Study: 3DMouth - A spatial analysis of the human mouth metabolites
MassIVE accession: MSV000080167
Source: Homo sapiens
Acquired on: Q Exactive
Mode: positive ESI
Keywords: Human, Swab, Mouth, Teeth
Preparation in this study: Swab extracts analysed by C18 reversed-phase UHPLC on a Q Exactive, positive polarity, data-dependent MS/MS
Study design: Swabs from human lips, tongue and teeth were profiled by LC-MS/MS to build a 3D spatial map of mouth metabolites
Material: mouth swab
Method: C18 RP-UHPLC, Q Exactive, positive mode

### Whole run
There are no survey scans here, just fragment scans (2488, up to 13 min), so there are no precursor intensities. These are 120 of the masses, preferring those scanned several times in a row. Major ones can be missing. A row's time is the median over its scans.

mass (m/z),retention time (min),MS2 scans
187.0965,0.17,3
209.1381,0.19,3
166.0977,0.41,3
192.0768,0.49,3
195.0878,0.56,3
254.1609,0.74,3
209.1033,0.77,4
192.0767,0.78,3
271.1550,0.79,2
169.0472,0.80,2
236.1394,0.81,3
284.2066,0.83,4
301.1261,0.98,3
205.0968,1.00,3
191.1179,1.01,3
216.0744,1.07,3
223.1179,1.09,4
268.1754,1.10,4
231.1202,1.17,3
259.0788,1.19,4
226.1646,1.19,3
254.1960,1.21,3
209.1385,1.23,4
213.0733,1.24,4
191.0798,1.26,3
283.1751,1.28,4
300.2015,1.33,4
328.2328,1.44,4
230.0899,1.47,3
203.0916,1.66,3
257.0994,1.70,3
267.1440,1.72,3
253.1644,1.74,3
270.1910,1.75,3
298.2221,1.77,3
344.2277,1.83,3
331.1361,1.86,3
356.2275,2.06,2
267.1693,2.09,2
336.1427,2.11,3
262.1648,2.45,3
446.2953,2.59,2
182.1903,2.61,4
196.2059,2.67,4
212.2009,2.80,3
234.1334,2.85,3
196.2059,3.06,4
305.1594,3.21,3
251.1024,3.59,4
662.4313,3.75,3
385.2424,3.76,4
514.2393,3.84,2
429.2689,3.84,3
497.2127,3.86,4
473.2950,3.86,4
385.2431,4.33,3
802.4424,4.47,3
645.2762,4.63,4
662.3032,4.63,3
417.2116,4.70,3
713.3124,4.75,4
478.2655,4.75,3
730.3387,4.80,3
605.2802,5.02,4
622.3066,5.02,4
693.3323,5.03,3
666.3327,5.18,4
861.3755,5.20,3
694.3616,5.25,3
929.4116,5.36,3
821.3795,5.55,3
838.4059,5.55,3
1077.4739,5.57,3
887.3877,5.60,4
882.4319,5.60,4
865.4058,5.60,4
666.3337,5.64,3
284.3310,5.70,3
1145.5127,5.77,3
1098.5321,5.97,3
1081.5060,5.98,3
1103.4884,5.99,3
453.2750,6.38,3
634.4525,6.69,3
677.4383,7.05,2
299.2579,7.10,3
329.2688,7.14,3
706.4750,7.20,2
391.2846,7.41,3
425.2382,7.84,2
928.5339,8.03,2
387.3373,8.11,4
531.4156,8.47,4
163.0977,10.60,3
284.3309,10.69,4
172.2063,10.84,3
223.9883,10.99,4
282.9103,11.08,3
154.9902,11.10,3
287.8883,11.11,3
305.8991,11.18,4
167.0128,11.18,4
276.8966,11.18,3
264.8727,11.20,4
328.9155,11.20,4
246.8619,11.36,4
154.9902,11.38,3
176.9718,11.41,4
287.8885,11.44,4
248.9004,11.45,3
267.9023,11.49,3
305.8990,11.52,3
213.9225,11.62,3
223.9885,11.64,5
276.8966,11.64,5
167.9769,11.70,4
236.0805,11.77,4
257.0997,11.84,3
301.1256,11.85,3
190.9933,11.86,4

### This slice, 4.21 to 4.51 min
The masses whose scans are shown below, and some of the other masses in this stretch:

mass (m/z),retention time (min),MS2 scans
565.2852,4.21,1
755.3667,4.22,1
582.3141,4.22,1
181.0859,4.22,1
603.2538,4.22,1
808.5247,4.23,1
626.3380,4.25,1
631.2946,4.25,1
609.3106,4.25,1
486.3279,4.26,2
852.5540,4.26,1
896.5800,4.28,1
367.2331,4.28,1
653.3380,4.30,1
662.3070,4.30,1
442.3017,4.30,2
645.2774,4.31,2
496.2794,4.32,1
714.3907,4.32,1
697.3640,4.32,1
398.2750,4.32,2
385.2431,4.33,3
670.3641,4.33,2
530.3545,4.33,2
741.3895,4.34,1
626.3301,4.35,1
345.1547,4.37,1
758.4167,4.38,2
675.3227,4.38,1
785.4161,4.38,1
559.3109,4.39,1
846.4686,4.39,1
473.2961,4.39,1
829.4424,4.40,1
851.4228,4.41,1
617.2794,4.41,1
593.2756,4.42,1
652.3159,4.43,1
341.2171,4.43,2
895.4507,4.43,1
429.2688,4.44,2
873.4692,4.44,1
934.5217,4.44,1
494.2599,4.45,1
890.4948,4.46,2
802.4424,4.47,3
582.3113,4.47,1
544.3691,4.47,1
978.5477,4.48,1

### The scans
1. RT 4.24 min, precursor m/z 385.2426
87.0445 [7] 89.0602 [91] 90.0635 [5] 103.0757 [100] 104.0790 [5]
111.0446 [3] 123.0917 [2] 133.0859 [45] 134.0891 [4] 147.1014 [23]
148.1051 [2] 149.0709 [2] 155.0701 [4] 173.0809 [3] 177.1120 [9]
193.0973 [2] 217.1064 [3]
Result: [M+H]+ of C17H36O9; best candidate, uncertain: COCCOCCOCCOCCOCCOCCOCCOCCO. Estimated probability 0.53. Class: Organooxygen compounds.
Chance of each structure for C17H36O9 [M+H]+:
COCCOCCOCCOCCOCCOCCOCCOCCO, p=53%
not listed, p=47%

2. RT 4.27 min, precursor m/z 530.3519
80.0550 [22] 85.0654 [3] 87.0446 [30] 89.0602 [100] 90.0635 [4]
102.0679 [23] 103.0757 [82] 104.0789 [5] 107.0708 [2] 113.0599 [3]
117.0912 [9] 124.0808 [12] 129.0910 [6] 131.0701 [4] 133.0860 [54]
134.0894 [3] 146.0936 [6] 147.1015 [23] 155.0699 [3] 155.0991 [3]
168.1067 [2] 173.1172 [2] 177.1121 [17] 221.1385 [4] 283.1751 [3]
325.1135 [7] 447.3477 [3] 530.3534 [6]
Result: Ion C24H52NO11+, likely [M+NH4]+ of C24H48O11; structure open. Estimated probability 0.89.
Chance of each structure for C24H48O11 [M+NH4]+:
C=CCOCCOCCOCCOCCOCCOCCOCCOCCOCCOCCOC, p=54%
C=COCCCOCCOCCOCCOCCOCCOCCOCCOCCOCCOC, p=3%
not listed, p=43%

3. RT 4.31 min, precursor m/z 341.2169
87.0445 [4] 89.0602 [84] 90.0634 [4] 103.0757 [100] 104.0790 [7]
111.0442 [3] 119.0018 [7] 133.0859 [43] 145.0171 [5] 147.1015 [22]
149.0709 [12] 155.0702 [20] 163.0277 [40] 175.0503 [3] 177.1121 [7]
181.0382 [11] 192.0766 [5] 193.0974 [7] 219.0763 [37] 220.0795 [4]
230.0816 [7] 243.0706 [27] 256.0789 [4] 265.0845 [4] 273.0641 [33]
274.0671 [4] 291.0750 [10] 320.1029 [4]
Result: [M+H]+ of C15H32O8; a weak lead is COCCOCCOCCOCCOCCOCCOCCO or something close to it. Estimated probability 0.51. Class: Organooxygen compounds.
Chance of each structure for C15H32O8 [M+H]+:
COCCOCCOCCOCCOCCOCCOCCO, p=27%
not listed, p=73%

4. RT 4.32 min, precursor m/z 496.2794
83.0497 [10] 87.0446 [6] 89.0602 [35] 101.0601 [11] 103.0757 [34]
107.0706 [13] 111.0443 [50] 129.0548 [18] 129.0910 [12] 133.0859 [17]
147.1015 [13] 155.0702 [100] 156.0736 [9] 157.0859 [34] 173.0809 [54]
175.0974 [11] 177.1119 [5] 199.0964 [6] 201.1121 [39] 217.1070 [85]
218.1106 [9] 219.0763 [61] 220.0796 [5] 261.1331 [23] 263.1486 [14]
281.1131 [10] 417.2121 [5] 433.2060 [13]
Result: Low-mass fragments fit 129.0548 C6H9O3+, 111.0443 C6H7O2+, 107.0706 C4H11O3+, 103.0757 C5H11O2+, 89.0602 C4H9O2+. Commonly read as 89.0602 (polyethylene glycol unit), though other structures fit.

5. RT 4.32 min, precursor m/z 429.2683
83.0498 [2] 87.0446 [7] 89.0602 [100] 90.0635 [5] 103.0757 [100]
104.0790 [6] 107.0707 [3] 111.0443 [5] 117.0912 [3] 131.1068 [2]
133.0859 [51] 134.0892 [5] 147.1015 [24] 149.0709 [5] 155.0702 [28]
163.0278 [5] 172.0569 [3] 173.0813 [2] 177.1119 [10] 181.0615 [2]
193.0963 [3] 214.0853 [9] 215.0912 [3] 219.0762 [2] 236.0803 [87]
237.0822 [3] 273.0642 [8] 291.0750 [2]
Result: [M+H]+ of C19H40O10, probably nonaethylene glycol monomethyl ether, COCCOCCOCCOCCOCCOCCOCCOCCOCCO. Estimated probability 0.73. Class: Organooxygen compounds.
Chance of each structure for C19H40O10 [M+H]+:
nonaethylene glycol monomethyl ether, COCCOCCOCCOCCOCCOCCOCCOCCOCCO, p=73%
not listed, p=27%

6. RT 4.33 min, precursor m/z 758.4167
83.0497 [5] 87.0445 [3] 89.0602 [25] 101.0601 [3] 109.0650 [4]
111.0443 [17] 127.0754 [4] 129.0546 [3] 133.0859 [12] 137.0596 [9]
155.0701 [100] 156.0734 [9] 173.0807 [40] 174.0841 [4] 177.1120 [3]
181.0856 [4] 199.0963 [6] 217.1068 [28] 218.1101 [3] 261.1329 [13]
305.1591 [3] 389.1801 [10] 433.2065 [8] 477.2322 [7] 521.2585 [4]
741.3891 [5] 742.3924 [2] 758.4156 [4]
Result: Best ion formula, uncertain: C34H64NO17+. Estimated probability 0.60.

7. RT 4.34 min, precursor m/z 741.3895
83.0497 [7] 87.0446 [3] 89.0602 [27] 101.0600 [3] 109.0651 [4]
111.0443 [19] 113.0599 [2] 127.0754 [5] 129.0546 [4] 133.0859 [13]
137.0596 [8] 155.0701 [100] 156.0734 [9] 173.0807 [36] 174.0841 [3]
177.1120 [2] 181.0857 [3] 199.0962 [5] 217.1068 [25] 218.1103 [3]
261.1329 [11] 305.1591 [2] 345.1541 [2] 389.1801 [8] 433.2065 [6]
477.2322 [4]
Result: Low-mass fragments fit 111.0443 C6H7O2+, 89.0602 C4H9O2+, 83.0497 C5H7O+. Commonly read as 89.0602 (polyethylene glycol unit), though other structures fit. Formula candidates: C34H61O17+ 0.76. The first would be C34H60O17 as [M+H]+.

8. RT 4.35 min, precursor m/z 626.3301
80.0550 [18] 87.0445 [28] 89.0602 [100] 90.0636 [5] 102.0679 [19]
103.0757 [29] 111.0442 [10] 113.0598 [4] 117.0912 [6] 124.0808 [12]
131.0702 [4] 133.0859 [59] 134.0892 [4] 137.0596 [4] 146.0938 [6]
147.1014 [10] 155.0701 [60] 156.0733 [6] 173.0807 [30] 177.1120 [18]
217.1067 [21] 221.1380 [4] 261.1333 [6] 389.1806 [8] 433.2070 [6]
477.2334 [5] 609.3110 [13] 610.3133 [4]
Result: Best ion formula, uncertain: C31H44N7O7+. This spectrum alone may not be enough to confirm it. Estimated probability 0.57.

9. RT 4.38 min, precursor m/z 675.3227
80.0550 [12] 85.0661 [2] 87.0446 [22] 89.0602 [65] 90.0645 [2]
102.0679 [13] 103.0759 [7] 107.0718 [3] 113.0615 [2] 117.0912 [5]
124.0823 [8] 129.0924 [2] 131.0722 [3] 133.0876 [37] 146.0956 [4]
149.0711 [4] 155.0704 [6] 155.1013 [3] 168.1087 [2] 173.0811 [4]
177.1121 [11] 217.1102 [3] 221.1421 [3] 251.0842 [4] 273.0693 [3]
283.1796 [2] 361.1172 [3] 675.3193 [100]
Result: Best ion formula, uncertain: C30H52NaO15+. Another ion of the same compound would help confirm this. Estimated probability 0.61.

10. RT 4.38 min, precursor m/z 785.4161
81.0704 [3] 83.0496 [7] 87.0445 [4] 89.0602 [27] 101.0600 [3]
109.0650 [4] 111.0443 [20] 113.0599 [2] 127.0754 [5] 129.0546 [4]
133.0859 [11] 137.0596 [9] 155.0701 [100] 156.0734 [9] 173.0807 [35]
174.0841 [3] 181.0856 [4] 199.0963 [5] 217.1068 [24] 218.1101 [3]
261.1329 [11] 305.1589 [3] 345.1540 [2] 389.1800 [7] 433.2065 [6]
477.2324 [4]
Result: Best ion formula, uncertain: C36H65O18+. Another ion of the same compound would help confirm this. Estimated probability 0.79.

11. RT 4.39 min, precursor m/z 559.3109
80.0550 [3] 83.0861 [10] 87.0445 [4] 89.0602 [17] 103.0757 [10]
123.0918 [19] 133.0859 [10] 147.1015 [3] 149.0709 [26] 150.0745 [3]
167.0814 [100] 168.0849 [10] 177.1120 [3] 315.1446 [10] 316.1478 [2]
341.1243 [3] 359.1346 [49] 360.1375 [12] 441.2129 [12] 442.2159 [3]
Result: Low-mass fragments fit 123.0918 C7H11N2+, 103.0757 C5H11O2+, 89.0602 C4H9O2+, 83.0861 C6H11+. Commonly read as 89.0602 (polyethylene glycol unit), though other structures fit.

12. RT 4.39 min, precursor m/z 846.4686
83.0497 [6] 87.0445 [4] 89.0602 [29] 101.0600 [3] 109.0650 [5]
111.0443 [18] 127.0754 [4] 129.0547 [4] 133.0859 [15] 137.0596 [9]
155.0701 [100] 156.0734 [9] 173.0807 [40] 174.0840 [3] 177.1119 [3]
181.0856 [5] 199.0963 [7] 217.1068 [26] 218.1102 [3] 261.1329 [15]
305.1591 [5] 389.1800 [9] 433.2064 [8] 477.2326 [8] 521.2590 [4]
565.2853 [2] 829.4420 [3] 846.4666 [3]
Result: Best ion formula, uncertain: C38H72NO19+. Estimated probability 0.53.

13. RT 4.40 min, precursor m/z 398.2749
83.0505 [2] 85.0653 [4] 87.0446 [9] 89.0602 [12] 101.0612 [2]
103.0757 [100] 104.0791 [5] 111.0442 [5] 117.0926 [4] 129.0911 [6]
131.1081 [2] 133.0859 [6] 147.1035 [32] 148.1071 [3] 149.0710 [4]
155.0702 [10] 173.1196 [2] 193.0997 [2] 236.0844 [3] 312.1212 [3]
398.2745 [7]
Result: [M+NH4]+ of C18H36O8; best candidate, uncertain: C=CCOCCOCCOCCOCCOCCOCCOCCOC. Estimated probability 0.61. Class: Organooxygen compounds. This scan alone may not settle the call.
Chance of each structure for C18H36O8 [M+NH4]+:
C=CCOCCOCCOCCOCCOCCOCCOCCOC, p=61%
not listed, p=39%

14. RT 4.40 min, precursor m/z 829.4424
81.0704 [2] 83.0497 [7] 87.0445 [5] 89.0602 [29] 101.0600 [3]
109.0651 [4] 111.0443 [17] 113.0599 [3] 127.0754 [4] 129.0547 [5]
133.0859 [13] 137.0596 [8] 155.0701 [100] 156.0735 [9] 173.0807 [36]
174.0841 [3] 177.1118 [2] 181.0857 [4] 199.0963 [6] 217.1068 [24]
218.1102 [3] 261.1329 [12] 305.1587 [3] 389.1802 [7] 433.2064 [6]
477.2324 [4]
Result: Low-mass fragments fit 111.0443 C6H7O2+, 89.0602 C4H9O2+, 83.0497 C5H7O+. Commonly read as 89.0602 (polyethylene glycol unit), though other structures fit.

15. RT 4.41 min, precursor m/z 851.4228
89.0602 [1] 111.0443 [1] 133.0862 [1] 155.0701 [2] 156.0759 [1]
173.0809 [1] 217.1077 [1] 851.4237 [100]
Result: Low-mass fragments fit 111.0443 C6H7O2+, 89.0602 C4H9O2+. Commonly read as 89.0602 (polyethylene glycol unit), though other structures fit.

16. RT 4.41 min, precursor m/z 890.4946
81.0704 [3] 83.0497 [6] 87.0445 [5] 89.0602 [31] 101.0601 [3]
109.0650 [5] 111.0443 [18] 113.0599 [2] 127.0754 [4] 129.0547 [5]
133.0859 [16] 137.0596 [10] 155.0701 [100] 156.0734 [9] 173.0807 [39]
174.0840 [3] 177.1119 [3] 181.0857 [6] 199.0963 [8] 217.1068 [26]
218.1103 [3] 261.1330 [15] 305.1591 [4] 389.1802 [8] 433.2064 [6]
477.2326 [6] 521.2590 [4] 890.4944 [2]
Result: Best ion formula, uncertain: C40H76NO20+. Estimated probability 0.85.

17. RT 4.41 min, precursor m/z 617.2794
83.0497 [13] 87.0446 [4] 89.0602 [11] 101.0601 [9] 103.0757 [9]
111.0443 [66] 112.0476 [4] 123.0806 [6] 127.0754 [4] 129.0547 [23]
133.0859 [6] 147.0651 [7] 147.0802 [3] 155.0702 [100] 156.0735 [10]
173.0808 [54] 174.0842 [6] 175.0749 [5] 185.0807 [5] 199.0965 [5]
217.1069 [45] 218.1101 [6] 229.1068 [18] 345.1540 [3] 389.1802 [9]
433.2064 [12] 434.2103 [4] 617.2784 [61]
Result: Best ion formula, uncertain: C27H46NaO14+. Another ion of the same compound would help confirm this. Estimated probability 0.64.

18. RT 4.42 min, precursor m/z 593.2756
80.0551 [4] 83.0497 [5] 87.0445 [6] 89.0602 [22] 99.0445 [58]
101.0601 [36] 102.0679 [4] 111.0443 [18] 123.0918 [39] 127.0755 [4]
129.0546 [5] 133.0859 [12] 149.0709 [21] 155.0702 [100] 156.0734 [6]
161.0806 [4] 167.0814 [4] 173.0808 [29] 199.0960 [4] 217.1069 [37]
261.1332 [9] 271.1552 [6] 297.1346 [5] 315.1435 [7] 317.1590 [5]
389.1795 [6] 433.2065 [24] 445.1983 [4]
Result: Low-mass fragments fit 123.0918 C7H11N2+, 111.0443 C6H7O2+, 101.0601 C5H9O2+, 99.0445 C5H7O2+, 89.0602 C4H9O2+. Commonly read as 89.0602 (polyethylene glycol unit), though other structures fit. Formula candidates: C22H45N2O16+ 0.23.

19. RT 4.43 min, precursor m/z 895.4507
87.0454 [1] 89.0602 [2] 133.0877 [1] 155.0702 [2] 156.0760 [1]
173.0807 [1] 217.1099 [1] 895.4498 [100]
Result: Best ion formula, uncertain: C40H72NaO20+. Another ion of the same compound would help confirm this. Estimated probability 0.83.

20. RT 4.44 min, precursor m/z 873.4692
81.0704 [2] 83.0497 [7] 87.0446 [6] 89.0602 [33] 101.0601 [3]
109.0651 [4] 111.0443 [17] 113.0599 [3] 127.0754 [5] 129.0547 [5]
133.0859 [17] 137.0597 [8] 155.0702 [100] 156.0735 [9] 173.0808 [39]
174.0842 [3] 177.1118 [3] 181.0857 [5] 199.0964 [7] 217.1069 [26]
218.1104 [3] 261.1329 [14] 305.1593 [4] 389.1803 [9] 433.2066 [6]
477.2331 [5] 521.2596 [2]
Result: Best ion formula, uncertain: C40H73O20+. Another ion of the same compound would help confirm this. Estimated probability 0.80.

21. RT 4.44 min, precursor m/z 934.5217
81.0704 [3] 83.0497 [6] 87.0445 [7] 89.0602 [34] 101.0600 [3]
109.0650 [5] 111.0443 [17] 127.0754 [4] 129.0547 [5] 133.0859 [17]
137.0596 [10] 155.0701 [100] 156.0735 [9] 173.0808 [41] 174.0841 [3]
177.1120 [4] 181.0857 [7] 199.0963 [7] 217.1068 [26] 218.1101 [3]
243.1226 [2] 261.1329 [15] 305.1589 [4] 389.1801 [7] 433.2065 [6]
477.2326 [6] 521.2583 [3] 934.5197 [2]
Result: Low-mass fragments fit 111.0443 C6H7O2+, 109.0650 C7H9O+, 89.0602 C4H9O2+, 87.0445 C4H7O2+, 83.0497 C5H7O+. Commonly read as 89.0602 (polyethylene glycol unit), though other structures fit.

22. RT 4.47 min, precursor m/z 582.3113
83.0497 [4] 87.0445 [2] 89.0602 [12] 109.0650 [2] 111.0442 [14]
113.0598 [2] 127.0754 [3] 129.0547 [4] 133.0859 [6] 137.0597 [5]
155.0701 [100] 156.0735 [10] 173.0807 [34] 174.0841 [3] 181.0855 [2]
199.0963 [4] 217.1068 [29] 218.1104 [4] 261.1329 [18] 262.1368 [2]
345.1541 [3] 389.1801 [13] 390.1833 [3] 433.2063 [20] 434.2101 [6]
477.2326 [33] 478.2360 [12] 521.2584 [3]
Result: Best ion formula, uncertain: C26H48NO13+. Estimated probability 0.54.

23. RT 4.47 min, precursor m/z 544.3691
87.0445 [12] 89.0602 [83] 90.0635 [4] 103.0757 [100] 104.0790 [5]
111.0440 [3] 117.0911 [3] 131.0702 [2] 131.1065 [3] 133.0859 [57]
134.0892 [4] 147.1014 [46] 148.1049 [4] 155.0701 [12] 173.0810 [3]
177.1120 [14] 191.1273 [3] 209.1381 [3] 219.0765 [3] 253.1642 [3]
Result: Ion C25H54NO11+, likely [M+NH4]+ of C25H50O11; structure open. Estimated probability 0.89.

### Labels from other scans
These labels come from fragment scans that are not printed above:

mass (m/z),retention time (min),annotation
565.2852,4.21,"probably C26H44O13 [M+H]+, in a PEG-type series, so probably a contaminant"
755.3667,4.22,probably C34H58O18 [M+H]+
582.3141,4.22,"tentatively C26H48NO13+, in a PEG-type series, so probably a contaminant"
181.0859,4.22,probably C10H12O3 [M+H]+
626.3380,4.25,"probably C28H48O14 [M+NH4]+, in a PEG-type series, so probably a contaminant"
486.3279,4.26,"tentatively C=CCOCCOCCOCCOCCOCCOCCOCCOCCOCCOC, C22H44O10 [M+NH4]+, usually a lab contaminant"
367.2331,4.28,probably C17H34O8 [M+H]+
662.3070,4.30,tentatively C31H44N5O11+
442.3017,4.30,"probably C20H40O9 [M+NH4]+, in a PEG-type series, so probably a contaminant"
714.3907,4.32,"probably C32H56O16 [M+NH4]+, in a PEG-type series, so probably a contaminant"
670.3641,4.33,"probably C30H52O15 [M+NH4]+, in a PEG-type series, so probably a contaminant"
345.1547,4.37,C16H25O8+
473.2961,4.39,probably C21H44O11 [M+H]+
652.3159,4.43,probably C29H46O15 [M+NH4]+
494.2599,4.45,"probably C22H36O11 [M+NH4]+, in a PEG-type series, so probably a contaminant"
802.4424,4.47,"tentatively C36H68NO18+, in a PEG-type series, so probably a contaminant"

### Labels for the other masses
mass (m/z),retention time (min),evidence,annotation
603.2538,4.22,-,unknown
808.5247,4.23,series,"probably an ethoxylated polymer, in a series with steps of C2H4O"
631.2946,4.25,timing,"probably [M+Na]+ of the molecule that gives 626.3380 (C28H48O14), in a PEG-type series, so probably a contaminant"
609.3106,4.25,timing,"probably [M+H]+ of the molecule that gives 626.3380 (C28H48O14), in a PEG-type series, so probably a contaminant"
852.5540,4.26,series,"probably an ethoxylated polymer, in a series with steps of C2H4O"
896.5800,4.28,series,"probably an ethoxylated polymer, in a series with steps of C2H4O"
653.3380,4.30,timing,"probably [M+H]+ of the molecule that gives 670.3641 (C30H52O15), in a PEG-type series, so probably a contaminant"
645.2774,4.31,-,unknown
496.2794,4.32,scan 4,unknown
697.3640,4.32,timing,"probably [M+H]+ of the molecule that gives 714.3907 (C32H56O16), in a PEG-type series, so probably a contaminant"
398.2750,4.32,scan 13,"tentatively C=CCOCCOCCOCCOCCOCCOCCOCCOC, C18H36O8 [M+NH4]+, usually a lab contaminant"
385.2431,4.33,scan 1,"tentatively COCCOCCOCCOCCOCCOCCOCCOCCO, C17H36O9 [M+H]+, usually a lab contaminant"
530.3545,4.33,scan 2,"probably C24H48O11 [M+NH4]+, in a PEG-type series, so probably a contaminant"
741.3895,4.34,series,"probably an ethoxylated polymer, in a series with steps of C2H4O"
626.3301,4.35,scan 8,tentatively C31H44N7O7+
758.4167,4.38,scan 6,"tentatively C34H64NO17+, in a PEG-type series, so probably a contaminant"
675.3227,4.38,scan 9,tentatively C30H52NaO15+
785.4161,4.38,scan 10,"tentatively C36H65O18+, in a PEG-type series, so probably a contaminant"
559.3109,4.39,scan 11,unknown
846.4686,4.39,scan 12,"tentatively C38H72NO19+, in a PEG-type series, so probably a contaminant"
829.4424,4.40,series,"probably an ethoxylated polymer, in a series with steps of C2H4O"
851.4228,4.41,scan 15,unknown
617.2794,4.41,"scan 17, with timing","tentatively C27H46NaO14+, though it may just be [M+H-H2O]+ of the molecule that gives 652.3159 (C29H46O15)"
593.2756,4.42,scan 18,unknown
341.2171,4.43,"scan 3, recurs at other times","tentatively COCCOCCOCCOCCOCCOCCOCCO or an isomer, C15H32O8 [M+H]+, usually a lab contaminant (perhaps background, or a peak's tail)"
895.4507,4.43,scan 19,tentatively C40H72NaO20+
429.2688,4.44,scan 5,"likely nonaethylene glycol monomethyl ether, C19H40O10 [M+H]+, usually a lab contaminant"
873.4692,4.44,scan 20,"tentatively C40H73O20+, in a PEG-type series, so probably a contaminant"
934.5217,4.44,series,"probably an ethoxylated polymer, in a series with steps of C2H4O"
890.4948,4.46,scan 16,"tentatively C40H76NO20+, in a PEG-type series, so probably a contaminant"
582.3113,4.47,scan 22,"tentatively C26H48NO13+, in a PEG-type series, so probably a contaminant"
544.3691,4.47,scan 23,"probably C25H50O11 [M+NH4]+, in a PEG-type series, so probably a contaminant"
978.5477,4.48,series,"probably an ethoxylated polymer, in a series with steps of C2H4O"

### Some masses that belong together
- At 4.25 min, 3 masses probably come from one molecule, C28H48O14, in a PEG-type series, so probably a contaminant: 626.3380 [M+NH4]+, 609.3106 [M+H]+ and 631.2946 [M+Na]+.
- At 4.32 min, 2 masses probably come from one molecule, C32H56O16, in a PEG-type series, so probably a contaminant: 714.3907 [M+NH4]+ and 697.3640 [M+H]+.
- At 4.33 min, 2 masses probably come from one molecule, C30H52O15, in a PEG-type series, so probably a contaminant: 670.3641 [M+NH4]+ and 653.3380 [M+H]+.